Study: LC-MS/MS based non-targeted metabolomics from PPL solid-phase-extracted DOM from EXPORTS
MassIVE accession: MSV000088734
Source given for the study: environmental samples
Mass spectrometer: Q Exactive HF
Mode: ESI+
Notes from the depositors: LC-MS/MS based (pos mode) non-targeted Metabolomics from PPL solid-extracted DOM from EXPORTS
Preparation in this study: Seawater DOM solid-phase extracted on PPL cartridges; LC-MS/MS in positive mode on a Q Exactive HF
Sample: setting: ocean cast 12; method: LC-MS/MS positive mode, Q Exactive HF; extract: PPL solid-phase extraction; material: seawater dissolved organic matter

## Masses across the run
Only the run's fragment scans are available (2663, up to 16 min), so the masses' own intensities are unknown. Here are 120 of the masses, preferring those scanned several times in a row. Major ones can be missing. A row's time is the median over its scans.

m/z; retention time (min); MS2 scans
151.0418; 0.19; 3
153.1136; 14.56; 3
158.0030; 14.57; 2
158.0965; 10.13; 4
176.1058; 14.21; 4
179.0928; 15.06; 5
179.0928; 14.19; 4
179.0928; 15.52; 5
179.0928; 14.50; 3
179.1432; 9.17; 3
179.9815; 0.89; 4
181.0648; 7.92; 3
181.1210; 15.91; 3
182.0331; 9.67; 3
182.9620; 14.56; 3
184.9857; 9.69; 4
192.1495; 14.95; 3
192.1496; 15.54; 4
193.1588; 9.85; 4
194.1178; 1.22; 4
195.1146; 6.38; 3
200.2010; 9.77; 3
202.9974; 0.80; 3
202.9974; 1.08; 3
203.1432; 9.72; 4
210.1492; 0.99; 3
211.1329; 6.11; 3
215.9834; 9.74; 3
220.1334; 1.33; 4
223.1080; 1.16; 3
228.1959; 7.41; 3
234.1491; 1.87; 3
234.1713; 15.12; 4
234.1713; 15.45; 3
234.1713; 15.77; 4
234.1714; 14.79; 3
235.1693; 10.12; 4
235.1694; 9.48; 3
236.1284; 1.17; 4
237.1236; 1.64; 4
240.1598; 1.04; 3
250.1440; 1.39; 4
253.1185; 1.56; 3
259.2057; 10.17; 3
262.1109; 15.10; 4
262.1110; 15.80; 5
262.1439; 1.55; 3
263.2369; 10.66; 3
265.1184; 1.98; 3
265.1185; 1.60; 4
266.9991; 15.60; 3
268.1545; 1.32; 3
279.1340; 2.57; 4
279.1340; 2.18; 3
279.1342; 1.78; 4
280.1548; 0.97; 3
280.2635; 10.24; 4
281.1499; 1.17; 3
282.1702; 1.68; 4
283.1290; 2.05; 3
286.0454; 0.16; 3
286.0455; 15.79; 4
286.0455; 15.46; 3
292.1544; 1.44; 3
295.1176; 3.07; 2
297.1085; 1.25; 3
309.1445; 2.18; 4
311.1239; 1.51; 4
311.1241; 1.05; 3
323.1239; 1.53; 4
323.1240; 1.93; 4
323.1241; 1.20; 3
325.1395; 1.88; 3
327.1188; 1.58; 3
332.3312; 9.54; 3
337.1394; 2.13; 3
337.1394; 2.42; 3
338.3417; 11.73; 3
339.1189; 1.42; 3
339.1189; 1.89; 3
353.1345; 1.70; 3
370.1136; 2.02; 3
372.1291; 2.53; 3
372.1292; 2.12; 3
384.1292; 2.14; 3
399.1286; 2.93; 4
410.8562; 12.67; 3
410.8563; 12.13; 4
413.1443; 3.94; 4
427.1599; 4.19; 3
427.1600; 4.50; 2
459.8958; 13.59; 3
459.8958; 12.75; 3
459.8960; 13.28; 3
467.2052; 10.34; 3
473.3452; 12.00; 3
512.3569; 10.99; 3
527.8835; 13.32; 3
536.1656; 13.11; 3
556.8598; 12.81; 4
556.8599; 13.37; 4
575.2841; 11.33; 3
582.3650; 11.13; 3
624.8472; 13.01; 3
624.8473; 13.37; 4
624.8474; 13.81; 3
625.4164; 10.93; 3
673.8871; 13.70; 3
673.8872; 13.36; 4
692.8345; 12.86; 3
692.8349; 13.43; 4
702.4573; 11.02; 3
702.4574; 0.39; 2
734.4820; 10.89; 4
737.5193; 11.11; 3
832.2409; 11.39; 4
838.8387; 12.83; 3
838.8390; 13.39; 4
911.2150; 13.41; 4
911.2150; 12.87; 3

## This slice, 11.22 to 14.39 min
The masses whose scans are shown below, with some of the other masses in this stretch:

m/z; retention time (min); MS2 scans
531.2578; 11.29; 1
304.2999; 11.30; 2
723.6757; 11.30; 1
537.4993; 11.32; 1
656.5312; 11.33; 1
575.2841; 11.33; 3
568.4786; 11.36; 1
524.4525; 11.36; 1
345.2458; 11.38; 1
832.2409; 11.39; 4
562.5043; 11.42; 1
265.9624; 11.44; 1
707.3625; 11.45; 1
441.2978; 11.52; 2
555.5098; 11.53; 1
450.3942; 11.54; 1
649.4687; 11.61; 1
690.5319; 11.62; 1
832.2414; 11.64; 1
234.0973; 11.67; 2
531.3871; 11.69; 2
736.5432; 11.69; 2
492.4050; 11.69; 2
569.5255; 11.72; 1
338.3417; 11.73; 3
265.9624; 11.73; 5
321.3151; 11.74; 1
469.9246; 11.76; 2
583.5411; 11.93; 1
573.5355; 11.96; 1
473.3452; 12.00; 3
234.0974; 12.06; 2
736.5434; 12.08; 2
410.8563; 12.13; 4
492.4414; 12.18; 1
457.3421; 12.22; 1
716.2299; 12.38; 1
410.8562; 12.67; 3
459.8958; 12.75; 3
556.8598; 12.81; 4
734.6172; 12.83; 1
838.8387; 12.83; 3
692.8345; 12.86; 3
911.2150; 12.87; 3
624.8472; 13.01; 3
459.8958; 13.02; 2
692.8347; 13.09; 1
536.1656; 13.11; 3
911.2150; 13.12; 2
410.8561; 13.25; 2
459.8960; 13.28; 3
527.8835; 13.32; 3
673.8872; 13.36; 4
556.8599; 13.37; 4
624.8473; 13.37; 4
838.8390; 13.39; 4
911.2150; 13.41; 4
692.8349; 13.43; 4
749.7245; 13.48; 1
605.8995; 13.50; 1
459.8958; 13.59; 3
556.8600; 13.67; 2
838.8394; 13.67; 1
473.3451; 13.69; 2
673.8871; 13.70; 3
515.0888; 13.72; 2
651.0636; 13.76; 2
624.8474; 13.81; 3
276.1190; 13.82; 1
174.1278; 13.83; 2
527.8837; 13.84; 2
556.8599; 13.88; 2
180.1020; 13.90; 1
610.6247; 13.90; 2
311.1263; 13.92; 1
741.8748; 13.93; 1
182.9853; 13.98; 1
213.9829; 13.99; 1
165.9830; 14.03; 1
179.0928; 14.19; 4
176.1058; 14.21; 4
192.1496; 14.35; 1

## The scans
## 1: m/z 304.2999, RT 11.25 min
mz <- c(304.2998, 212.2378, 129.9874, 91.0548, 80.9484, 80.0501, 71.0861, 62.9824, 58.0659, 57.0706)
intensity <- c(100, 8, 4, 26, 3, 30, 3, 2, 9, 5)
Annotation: Likely Benzododecinium, CCCCCCCCCCCC[N+](C)(C)Cc1ccccc1 or a close isomer (C21H38N, [M]+).
Peak formulas, by exact mass: 304.2998 C21H38N+ (precursor); 212.2378 C14H30N+ (C7H8 lost); 91.0548 C7H7+; 80.0501 C5H6N+; 71.0861 C5H11+; 58.0659 C3H8N+; 57.0706 C4H9+

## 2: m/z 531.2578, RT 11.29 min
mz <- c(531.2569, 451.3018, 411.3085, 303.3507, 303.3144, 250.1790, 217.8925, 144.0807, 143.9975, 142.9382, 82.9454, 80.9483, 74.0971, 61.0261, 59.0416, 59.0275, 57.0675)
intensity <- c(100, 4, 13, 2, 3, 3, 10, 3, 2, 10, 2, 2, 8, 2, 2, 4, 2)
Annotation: Mass differences fit SO3 to 451.3018. Low-mass fragments fit 74.0971 C4H12N+.

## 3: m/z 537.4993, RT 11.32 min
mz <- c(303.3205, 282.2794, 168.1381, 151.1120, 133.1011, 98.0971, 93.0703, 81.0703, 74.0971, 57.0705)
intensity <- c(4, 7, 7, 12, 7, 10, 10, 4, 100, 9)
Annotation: Ion C33H65N2O3+; neutral C33H64N2O3, RDBE 3; structure open.
Peak formulas, by exact mass: 282.2794 C18H36NO+; 168.1381 C10H18NO+; 151.1120 C10H15O+; 133.1011 C10H13+; 98.0971 C6H12N+; 93.0703 C7H9+; 81.0703 C6H9+; 74.0971 C4H12N+; 57.0705 C4H9+

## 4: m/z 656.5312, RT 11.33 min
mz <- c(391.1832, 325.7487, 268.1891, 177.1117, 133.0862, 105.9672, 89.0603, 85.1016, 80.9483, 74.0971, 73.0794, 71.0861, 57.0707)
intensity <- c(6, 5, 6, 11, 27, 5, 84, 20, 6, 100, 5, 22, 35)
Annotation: The ion is C34H74NO10+. Likely class: Organooxygen compounds.
Peak formulas, by exact mass: 85.1016 C6H13+; 71.0861 C5H11+; 57.0707 C4H9+

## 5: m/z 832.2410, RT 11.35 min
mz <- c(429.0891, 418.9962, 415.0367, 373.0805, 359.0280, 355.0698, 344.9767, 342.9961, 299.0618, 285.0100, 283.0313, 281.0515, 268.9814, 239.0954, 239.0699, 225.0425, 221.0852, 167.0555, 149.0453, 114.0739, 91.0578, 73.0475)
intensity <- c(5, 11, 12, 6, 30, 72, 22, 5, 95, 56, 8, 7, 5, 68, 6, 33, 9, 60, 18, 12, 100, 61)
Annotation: Likely siloxane background ion.

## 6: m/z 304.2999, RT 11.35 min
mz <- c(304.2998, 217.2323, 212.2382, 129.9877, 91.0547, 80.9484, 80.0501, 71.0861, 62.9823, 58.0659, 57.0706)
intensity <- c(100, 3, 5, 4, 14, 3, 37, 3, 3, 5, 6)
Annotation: Cetylpyridinium, CCCCCCCCCCCCCCCC[n+]1ccccc1 or a close isomer (C21H38N, [M]+). Likely class: Pyridines and derivatives.
Peak formulas, by exact mass: 304.2998 C21H38N+ (precursor); 212.2382 C14H30N+ (C7H8 lost); 91.0547 C7H7+; 80.0501 C5H6N+; 71.0861 C5H11+; 58.0659 C3H8N+; 57.0706 C4H9+

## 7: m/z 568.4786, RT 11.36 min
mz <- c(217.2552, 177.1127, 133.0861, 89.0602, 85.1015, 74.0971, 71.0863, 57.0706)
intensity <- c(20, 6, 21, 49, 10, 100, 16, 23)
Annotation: The ion is C30H66NO8+. Likely class: Organooxygen compounds.
Peak formulas, by exact mass: 85.1015 C6H13+; 71.0863 C5H11+; 57.0706 C4H9+

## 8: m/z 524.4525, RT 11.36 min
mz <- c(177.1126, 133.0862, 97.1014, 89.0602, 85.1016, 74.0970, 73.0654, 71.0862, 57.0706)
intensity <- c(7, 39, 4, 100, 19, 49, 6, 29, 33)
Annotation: The ion is C28H62NO7+. Likely class: Organooxygen compounds.
Peak formulas, by exact mass: 97.1014 C7H13+; 85.1016 C6H13+; 73.0654 C4H9O+; 71.0862 C5H11+; 57.0706 C4H9+

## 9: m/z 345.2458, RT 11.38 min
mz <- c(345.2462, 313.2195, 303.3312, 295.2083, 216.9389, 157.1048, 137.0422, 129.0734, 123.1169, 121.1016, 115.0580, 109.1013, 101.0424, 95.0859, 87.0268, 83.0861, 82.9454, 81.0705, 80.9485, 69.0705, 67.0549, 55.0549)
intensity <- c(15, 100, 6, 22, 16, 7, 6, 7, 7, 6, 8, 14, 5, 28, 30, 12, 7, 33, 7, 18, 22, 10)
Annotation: Mass differences fit CH4O to 313.2195. Low-mass fragments fit 123.1169 C9H15+, 121.1016 C9H13+, 109.1013 C8H13+, 95.0859 C7H11+, 83.0861 C6H11+, 81.0705 C6H9+, 69.0705 C5H9+.

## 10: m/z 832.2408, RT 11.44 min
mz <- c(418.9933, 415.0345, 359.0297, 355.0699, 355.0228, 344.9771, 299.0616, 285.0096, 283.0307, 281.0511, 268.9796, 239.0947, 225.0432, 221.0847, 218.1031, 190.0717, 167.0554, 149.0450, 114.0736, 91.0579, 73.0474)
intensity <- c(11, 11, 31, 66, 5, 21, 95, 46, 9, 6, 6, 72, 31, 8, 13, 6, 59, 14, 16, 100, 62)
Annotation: Likely siloxane background ion.

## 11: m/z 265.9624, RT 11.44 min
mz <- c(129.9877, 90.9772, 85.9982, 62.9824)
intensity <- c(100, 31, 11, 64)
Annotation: Likely inorganic or metal-containing ion.

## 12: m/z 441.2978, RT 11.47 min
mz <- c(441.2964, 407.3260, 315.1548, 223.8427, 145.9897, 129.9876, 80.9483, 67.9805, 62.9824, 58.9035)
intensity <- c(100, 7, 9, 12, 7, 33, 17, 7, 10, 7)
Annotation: The ion is C26H42NaO4+. This scan alone may not settle the call.

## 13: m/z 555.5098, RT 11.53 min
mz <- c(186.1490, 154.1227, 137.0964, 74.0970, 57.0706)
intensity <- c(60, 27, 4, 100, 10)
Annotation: Level 4: C33H66N2O4 | [M+H]+.
Peak formulas, by exact mass: 186.1490 C10H20NO2+; 154.1227 C9H16NO+; 137.0964 C9H13O+; 74.0970 C4H12N+; 57.0706 C4H9+

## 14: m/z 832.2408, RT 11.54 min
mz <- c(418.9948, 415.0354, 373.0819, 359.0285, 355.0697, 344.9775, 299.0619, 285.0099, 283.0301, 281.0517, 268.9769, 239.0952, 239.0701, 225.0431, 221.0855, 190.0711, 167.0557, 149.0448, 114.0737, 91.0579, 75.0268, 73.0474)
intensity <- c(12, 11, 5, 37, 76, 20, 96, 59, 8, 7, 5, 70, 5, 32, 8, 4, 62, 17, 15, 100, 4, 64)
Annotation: Likely siloxane background ion.

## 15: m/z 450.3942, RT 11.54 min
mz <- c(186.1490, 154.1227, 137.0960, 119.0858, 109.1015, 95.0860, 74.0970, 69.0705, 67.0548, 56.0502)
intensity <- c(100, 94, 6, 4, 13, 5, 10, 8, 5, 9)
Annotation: The ion is C28H52NO3+. Likely class: Fatty Acyls.
Peak formulas, by exact mass: 186.1490 C10H20NO2+; 154.1227 C9H16NO+; 137.0960 C9H13O+; 119.0858 C9H11+; 109.1015 C8H13+; 95.0860 C7H11+; 74.0970 C4H12N+; 69.0705 C5H9+; 67.0548 C5H7+; 56.0502 C3H6N+

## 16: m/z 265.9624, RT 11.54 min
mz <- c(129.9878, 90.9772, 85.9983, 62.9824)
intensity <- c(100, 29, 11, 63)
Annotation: Likely inorganic or metal-containing ion.

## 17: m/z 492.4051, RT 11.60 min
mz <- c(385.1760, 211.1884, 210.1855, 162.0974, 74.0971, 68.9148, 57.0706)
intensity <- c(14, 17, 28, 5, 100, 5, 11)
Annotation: Best ion formula, uncertain: C30H54NO4+. This scan alone may not settle the call.
Peak formulas, by exact mass: 210.1855 C13H24NO+; 57.0706 C4H9+

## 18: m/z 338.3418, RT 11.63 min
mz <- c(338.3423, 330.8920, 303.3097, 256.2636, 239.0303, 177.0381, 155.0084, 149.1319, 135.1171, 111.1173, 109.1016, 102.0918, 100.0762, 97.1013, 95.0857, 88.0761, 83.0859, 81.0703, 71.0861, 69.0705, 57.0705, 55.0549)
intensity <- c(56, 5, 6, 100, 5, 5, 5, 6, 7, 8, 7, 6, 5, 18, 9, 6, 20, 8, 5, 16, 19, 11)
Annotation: Ion C22H44NO+, likely [M+H]+ of C22H43NO; structure open.
Peak formulas, by exact mass: 338.3423 C22H44NO+ (precursor); 256.2636 C16H34NO+ (C6H10 lost); 135.1171 C10H15+; 111.1173 C8H15+; 109.1016 C8H13+; 102.0918 C5H12NO+; 100.0762 C5H10NO+; 97.1013 C7H13+; 95.0857 C7H11+; 88.0761 C4H10NO+; 83.0859 C6H11+; 81.0703 C6H9+; 71.0861 C5H11+; 69.0705 C5H9+; 57.0705 C4H9+; 55.0549 C4H7+

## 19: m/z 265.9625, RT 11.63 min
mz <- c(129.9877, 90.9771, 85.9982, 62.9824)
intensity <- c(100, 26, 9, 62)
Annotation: Likely inorganic or metal-containing ion.

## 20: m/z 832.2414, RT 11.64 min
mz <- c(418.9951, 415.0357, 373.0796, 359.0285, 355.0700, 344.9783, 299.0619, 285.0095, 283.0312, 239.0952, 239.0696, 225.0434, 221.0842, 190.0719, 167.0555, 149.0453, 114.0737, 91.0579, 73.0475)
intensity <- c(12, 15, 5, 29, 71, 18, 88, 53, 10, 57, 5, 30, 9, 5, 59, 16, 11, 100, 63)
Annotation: Likely siloxane background ion.

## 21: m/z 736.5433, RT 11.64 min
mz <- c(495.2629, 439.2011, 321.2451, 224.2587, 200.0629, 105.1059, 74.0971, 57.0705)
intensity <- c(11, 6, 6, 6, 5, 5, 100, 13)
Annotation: Low-mass fragments fit 74.0971 C4H12N+, 57.0705 C4H9+.

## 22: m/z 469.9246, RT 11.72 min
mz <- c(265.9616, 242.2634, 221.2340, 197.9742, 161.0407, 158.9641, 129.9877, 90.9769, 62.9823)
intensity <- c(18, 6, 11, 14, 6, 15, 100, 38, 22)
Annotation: Likely inorganic or metal-containing ion.

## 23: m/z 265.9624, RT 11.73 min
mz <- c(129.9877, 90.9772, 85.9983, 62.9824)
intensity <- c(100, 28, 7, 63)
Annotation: Likely inorganic or metal-containing ion.

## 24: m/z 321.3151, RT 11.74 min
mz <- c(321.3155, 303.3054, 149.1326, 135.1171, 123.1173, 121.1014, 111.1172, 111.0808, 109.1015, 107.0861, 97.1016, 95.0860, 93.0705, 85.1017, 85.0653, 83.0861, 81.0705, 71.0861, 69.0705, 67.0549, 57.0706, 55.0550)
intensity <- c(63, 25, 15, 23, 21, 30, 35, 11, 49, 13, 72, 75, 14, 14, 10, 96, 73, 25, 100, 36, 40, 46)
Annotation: Comes out with scan 18, and together they fit one molecule, C22H43NO, as [M+H]+ there and [M+H-NH3]+ here. The ion is then C22H41O+.
Peak formulas, by exact mass: 321.3155 C22H41O+ (precursor); 303.3054 C22H39+ (H2O lost); 149.1326 C11H17+; 135.1171 C10H15+; 123.1173 C9H15+; 121.1014 C9H13+; 111.1172 C8H15+; 111.0808 C7H11O+; 109.1015 C8H13+; 107.0861 C8H11+; 97.1016 C7H13+; 95.0860 C7H11+; 93.0705 C7H9+; 85.1017 C6H13+; 85.0653 C5H9O+; 83.0861 C6H11+; 81.0705 C6H9+; 71.0861 C5H11+; 69.0705 C5H9+; 67.0549 C5H7+; 57.0706 C4H9+; 55.0550 C4H7+

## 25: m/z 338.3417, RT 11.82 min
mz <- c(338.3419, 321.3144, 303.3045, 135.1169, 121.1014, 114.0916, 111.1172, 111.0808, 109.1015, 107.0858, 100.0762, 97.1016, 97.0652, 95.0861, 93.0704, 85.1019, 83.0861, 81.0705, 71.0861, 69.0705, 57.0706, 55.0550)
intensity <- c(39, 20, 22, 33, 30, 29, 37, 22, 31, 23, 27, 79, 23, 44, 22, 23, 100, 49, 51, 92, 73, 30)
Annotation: Ion C22H44NO+, likely [M+H]+ of C22H43NO; structure open. Likely class: Fatty Acyls.
Peak formulas, by exact mass: 338.3419 C22H44NO+ (precursor); 135.1169 C10H15+; 121.1014 C9H13+; 114.0916 C6H12NO+; 111.1172 C8H15+; 111.0808 C7H11O+; 109.1015 C8H13+; 107.0858 C8H11+; 100.0762 C5H10NO+; 97.1016 C7H13+; 97.0652 C6H9O+; 95.0861 C7H11+; 93.0704 C7H9+; 85.1019 C6H13+; 83.0861 C6H11+; 81.0705 C6H9+; 71.0861 C5H11+; 69.0705 C5H9+; 57.0706 C4H9+; 55.0550 C4H7+

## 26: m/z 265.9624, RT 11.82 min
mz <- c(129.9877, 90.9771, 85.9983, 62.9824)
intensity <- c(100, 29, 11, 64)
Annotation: Likely inorganic or metal-containing ion.

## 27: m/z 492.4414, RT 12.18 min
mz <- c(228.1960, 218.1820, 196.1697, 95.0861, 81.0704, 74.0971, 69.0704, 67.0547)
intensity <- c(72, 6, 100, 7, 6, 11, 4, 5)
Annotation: The ion is C31H58NO3+.
Peak formulas, by exact mass: 228.1960 C13H26NO2+; 196.1697 C12H22NO+; 95.0861 C7H11+; 81.0704 C6H9+; 74.0971 C4H12N+; 69.0704 C5H9+; 67.0547 C5H7+

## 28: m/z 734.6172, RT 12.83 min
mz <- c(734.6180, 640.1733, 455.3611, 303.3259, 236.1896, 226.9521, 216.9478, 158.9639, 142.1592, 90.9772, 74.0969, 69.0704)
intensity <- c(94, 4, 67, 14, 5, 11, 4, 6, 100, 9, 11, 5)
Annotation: Formula candidates: C40H85N3O6P+ 0.45. Low-mass fragments fit 142.1592 C9H20N+, 74.0969 C4H12N+.

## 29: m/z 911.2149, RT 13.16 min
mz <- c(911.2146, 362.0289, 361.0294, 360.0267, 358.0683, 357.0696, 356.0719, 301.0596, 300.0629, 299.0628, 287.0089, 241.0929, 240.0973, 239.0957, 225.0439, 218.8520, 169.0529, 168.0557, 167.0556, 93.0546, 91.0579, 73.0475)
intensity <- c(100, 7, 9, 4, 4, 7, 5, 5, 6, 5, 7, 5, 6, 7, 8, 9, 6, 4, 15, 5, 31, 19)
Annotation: Low-mass fragments fit 168.0557 C10H6N3+, 93.0546 C3H9O3+.

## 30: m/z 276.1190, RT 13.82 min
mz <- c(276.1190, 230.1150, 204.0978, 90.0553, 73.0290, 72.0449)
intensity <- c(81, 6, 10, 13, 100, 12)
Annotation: The ion is C10H18N3O6+.
Peak formulas, by exact mass: 276.1190 C10H18N3O6+ (precursor); 230.1150 C9H16N3O4+ (CH2O2 lost); 204.0978 C7H14N3O4+ (C3H4O2 lost); 90.0553 C3H8NO2+; 73.0290 C3H5O2+; 72.0449 C3H6NO+

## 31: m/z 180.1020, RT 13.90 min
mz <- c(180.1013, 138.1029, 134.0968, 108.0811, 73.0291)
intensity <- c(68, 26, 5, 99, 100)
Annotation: The ion is C10H14NO2+.
Candidates for C10H13NO2 [M+H]+, with the chance of each: 7% 3-hydroxy-N-(4-methylphenyl)propanamide, Cc1ccc(NC(=O)CCO)cc1; 3% 5-(3-hydroxypropionyl)-2,3-dihydro-1H-pyrrolizine, O=C(CCO)c1ccc2n1CCC2; 90% other
Peak formulas, by exact mass: 180.1013 C10H14NO2+ (precursor); 134.0968 C9H12N+ (CH2O2 lost); 108.0811 C7H10N+ (C3H4O2 lost); 73.0291 C3H5O2+

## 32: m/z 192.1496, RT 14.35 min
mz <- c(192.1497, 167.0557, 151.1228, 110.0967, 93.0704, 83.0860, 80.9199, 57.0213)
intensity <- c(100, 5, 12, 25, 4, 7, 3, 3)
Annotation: The ion is C11H18N3+.
Peak formulas, by exact mass: 192.1497 C11H18N3+ (precursor); 151.1228 C9H15N2+ (C2H3N lost); 110.0967 C7H12N+ (C4H6N2 lost); 93.0704 C7H9+ (C4H9N3 lost); 83.0860 C6H11+

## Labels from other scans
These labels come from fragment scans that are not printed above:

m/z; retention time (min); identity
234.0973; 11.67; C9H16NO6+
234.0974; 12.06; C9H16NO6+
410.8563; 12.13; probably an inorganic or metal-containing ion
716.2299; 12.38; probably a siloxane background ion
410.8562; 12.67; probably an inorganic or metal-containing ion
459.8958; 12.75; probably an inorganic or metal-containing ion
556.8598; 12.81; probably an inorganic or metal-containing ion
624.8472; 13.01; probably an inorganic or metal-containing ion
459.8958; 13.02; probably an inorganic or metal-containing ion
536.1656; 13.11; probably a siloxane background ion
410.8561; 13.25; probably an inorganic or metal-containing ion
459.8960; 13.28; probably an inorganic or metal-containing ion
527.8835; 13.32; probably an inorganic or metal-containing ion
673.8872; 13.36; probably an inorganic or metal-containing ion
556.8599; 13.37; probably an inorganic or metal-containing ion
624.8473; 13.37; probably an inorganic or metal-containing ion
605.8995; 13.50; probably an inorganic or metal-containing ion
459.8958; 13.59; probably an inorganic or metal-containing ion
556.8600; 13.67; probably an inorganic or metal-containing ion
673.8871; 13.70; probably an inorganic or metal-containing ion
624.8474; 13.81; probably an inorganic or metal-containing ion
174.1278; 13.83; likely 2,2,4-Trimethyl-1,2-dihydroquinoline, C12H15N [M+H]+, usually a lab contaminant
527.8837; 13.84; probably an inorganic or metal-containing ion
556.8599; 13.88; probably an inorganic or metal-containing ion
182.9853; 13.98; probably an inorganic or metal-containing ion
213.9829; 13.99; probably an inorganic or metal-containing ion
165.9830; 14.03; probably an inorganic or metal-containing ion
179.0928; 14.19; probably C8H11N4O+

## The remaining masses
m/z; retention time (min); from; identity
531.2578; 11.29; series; probably a PEG-type polymer or detergent, one of a series 44.026 Da apart in neutral mass
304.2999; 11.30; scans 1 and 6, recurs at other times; likely Benzododecinium or an isomer, C21H38N [M]+, usually a lab contaminant (perhaps background, or a peak's tail)
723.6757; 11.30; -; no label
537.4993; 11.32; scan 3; C33H65N2O3+
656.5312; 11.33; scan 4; C34H74NO10+
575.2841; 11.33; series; probably a PEG-type polymer or detergent, one of a series 44.026 Da apart in neutral mass
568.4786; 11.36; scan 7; C30H66NO8+
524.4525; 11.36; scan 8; C28H62NO7+
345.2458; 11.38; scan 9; no label
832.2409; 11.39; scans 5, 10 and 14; probably a siloxane background ion
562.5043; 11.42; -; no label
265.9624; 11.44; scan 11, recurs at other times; probably an inorganic or metal-containing ion (perhaps background, or a peak's tail)
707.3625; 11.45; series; probably a PEG-type polymer or detergent, one of a series 44.026 Da apart in neutral mass
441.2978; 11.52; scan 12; probably C26H42NaO4+
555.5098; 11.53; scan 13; probably C33H66N2O4 [M+H]+
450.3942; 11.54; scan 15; C28H52NO3+
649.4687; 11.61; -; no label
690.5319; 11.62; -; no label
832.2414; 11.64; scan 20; probably a siloxane background ion
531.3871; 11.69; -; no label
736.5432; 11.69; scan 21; no label
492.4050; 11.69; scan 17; tentatively C30H54NO4+
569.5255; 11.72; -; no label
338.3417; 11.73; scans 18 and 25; probably C22H43NO [M+H]+
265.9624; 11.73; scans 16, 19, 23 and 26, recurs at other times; probably an inorganic or metal-containing ion (perhaps background, or a peak's tail)
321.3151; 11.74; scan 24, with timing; probably [M+H-NH3]+ of the molecule that gives 338.3417 (C22H43NO)
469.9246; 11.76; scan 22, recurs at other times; probably an inorganic or metal-containing ion (perhaps background, or a peak's tail)
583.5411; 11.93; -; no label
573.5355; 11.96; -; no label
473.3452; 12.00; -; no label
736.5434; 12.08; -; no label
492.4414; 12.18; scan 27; C31H58NO3+
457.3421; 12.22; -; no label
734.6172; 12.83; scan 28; no label
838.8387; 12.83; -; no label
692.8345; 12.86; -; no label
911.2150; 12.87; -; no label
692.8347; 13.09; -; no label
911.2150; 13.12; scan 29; no label
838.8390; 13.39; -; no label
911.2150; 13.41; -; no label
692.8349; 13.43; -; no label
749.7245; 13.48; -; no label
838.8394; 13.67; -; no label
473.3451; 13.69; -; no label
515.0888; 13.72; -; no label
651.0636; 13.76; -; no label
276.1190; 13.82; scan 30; C10H18N3O6+
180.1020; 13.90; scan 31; C10H14NO2+
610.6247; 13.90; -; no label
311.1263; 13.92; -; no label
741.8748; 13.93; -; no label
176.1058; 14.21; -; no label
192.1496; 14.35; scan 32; C11H18N3+

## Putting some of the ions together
- At 11.73 min, 2 masses probably come from one molecule, C22H43NO: 338.3417 [M+H]+ and 321.3151 [M+H-NH3]+.